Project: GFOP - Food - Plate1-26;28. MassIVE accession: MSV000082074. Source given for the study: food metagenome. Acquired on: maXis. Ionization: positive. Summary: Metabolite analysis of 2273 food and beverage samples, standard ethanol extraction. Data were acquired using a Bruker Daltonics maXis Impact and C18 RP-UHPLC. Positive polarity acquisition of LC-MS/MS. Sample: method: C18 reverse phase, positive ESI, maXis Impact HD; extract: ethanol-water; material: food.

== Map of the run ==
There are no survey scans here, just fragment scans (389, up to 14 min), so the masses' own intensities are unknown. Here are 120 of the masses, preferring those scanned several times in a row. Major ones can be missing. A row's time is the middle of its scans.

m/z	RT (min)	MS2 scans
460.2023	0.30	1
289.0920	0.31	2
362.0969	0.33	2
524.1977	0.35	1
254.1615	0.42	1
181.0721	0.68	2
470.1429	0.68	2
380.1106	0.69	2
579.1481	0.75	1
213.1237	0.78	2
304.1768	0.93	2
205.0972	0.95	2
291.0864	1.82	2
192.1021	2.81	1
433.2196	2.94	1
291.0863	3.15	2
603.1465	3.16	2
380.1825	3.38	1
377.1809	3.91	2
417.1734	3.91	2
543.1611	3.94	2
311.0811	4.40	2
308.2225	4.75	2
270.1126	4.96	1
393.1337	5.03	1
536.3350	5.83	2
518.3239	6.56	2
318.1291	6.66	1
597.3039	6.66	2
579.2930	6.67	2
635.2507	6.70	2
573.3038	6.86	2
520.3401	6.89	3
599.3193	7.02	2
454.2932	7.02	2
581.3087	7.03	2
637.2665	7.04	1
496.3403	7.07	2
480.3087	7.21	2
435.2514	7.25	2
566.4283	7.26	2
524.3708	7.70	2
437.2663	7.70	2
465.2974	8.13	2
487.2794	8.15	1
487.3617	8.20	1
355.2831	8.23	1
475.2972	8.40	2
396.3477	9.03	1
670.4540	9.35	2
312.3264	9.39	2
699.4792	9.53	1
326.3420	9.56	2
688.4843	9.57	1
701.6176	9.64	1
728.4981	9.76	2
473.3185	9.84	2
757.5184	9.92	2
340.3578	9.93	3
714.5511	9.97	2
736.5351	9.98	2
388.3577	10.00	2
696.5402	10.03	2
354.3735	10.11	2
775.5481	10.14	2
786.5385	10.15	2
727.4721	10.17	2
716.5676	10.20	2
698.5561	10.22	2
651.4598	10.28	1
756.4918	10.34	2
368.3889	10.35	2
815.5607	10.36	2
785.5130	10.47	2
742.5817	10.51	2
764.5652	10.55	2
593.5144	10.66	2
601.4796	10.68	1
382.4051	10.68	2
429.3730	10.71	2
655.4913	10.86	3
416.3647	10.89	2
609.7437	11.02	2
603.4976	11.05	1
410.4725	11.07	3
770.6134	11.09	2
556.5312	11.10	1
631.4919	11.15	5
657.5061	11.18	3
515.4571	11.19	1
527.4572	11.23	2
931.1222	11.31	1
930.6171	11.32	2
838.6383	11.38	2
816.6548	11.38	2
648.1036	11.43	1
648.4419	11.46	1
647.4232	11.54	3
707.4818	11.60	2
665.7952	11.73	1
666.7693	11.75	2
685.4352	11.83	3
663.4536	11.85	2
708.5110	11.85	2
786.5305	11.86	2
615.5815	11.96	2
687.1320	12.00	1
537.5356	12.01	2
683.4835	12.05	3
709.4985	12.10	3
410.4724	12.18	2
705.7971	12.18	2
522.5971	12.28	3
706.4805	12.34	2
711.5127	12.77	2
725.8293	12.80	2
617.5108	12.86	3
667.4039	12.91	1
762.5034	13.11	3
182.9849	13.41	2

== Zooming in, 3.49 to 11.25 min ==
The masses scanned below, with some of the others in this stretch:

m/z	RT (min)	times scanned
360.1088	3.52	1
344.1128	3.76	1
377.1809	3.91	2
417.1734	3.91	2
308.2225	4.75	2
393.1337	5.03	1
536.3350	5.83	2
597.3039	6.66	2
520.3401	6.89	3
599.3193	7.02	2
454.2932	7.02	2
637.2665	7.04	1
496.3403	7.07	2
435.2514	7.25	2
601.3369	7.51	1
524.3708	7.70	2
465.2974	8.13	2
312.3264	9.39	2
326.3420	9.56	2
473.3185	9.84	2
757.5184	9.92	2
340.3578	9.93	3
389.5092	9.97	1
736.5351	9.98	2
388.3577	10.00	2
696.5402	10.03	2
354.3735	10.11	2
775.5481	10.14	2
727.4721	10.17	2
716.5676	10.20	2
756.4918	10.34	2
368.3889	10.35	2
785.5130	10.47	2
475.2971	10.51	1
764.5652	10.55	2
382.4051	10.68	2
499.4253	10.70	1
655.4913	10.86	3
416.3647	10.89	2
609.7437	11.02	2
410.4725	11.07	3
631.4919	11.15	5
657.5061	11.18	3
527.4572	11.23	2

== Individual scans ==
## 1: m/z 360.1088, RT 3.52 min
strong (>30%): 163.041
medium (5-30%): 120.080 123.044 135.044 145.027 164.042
By mass alone: 123.044 C7H7O2+, 120.080 C8H10N+. No formula scored well. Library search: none.

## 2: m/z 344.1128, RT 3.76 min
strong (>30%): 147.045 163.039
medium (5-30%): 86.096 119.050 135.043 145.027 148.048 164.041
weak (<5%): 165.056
Tentative composition C18H18NO6+. Another ion of the same compound would help confirm this. (p = 0.53).
Peak assignments:
- 165.056 = C9H9O3+ (loss of C9H9NO3)
- 163.039 = C9H7O3+ (loss of C9H11NO3)
- 135.043 = C8H7O2+
- 119.050 = C8H7O+

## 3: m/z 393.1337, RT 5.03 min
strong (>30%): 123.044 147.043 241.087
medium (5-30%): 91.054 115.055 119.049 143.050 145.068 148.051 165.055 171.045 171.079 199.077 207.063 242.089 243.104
Tentative composition C23H21O6+. This scan alone may not settle the call.

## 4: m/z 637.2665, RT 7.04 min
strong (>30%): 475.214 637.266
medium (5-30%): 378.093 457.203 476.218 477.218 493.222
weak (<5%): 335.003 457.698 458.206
Precursor loses C6H10O5 to 475.214, C6H12O6 to 457.203. No formula scored well. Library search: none.

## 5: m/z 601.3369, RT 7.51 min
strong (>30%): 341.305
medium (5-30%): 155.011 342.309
Probably LPI 18:0, C27H53O12P, as [M+H]+. (p = 0.78).
Peak assignments:
- 341.305 = C21H41O3+
- 155.011 = C3H8O5P+

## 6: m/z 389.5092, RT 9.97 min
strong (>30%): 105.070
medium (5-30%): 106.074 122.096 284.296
By mass alone: 122.096 C8H12N+, 105.070 C8H9+. No formula scored well. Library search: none.

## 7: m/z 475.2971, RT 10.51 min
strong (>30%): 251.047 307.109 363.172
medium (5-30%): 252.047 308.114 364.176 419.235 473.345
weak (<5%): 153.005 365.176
Likely formula C28H43O4P ([M+H]+, ion C28H44O4P+). (p = 0.90). Likely class: Organic phosphoric acids and derivatives.
Peak assignments:
- 419.235 = C24H36O4P+ (loss of C4H8)
- 363.172 = C20H28O4P+ (loss of C8H16)
- 307.109 = C16H20O4P+ (loss of C12H24)
- 251.047 = C12H12O4P+

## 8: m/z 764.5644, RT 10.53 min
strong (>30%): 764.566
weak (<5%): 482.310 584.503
Probably HexCer 36:2;O3, C42H79NO9, as [M+Na]+. Another ion of the same compound would help confirm this. (p = 0.90).
Peak assignments:
- 764.566 = precursor
- 584.503 = C36H67NNaO3+ (loss of C6H12O6)

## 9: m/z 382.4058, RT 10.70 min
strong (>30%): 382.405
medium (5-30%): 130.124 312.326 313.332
Likely formula C25H51NO ([M+H]+, ion C25H52NO+). (p = 0.89). Likely class: Fatty Acyls. This scan alone may not settle the call.
Structure candidates for C25H51NO [M+H]+, most likely first:
- amylamine-C20:0, CCCCCCCCCCCCCCCCCCCC(=O)NCCCCC (12%)
- CCCCCCCCCCCCCCCCCCCC(=O)NCC(C)CC (in silico) (5%)
- not listed (83%)
Peak assignments:
- 382.405 = precursor
- 312.326 = C20H42NO+ (loss of C5H10)
- 130.124 = C7H16NO+

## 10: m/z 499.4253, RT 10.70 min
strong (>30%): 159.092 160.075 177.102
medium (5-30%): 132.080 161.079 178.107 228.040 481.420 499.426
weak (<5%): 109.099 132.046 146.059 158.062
[M+H]+ of C32H54N2O2; probably N-behenoyl-5-hydroxytryptamide, CCCCCCCCCCCCCCCCCCCCCC(=O)NCCc1c[nH]c2ccc(O)cc12 or a near isomer. (p = 0.75). Likely class: Indoles and derivatives.
Peak assignments:
- 499.426 = precursor
- 177.102 = C10H13N2O+
- 160.075 = C10H10NO+
- 159.092 = C10H11N2+
- 132.080 = C9H10N+

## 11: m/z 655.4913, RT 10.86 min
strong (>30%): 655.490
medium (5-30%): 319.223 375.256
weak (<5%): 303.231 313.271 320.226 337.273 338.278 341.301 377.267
Likely formula C39H68O6 ([M+Na]+, ion C39H68NaO6+).

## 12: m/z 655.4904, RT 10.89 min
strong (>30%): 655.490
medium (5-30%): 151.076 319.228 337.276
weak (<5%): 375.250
Likely formula C39H68O6 ([M+Na]+, ion C39H68NaO6+). This scan alone may not settle the call. (p = 0.70).
Peak assignments:
- 655.490 = precursor
- 375.250 = C21H36NaO4+
- 319.228 = C20H31O3+
- 151.076 = C9H11O2+

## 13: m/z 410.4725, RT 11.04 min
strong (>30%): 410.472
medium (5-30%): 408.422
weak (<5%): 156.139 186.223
Tentative composition C28H60N+. This scan alone may not settle the call.

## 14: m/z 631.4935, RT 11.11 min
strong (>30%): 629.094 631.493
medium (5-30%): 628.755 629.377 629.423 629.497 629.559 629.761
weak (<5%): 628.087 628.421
Ion formula C37H68NaO6+; adduct and structure open. This scan alone may not settle the call. Some main peaks are unassigned, so the spectrum may be mixed.

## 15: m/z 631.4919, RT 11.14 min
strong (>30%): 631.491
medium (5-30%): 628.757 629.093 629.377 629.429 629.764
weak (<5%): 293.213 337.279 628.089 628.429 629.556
Ion formula C37H68NaO6+; adduct and structure open. This scan alone may not settle the call.

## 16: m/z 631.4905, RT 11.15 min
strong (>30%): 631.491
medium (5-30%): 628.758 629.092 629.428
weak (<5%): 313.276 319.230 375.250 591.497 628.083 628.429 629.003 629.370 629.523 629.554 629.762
Tentative composition C37H68NaO6+.

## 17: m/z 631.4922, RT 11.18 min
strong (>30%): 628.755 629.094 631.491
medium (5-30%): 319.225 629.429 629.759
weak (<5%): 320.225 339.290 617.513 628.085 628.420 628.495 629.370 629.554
Tentative composition C37H68NaO6+.

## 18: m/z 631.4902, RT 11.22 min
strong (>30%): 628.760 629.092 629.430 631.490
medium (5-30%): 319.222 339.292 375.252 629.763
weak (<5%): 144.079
Tentative composition C37H68NaO6+. Some main peaks are unassigned, so the spectrum may be mixed.

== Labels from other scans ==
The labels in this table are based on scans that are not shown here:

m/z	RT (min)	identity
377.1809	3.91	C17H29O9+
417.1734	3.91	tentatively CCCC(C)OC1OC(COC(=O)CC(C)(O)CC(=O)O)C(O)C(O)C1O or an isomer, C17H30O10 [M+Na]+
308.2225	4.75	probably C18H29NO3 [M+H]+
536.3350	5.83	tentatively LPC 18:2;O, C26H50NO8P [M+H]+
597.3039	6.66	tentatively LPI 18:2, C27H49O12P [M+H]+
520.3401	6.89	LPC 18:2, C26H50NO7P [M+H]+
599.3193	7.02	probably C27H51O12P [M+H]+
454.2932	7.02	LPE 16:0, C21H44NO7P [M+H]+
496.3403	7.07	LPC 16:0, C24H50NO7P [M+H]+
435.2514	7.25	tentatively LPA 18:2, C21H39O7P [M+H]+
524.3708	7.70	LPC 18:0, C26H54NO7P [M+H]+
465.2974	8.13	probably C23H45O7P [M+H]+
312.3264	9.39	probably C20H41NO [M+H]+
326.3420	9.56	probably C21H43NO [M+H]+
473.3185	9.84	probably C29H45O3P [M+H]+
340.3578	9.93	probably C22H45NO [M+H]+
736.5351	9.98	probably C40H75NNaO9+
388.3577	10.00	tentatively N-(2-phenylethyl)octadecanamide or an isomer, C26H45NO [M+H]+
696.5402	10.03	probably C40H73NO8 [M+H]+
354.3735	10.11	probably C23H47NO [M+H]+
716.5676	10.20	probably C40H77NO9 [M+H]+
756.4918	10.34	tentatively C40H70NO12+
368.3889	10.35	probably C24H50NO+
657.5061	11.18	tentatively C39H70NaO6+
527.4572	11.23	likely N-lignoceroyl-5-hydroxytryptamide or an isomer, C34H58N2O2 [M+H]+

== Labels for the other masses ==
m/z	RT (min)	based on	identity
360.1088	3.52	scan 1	unlabelled
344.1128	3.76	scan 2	tentatively C18H18NO6+
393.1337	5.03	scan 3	tentatively C23H21O6+
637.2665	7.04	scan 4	unlabelled
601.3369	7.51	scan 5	likely LPI 18:0, C27H53O12P [M+H]+
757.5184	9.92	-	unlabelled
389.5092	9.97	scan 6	unlabelled
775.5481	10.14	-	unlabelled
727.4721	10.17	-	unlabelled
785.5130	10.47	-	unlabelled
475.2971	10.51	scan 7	probably C28H43O4P [M+H]+
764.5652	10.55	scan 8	likely HexCer 36:2;O3, C42H79NO9 [M+Na]+
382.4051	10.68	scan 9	probably C25H51NO [M+H]+
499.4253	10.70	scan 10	likely N-behenoyl-5-hydroxytryptamide or an isomer, C32H54N2O2 [M+H]+
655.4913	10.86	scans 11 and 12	probably C39H68O6 [M+Na]+
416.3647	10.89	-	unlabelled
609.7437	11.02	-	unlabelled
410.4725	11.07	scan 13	tentatively C28H60N+
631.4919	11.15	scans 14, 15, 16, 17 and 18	probably C37H68NaO6+ (the spectrum may be mixed)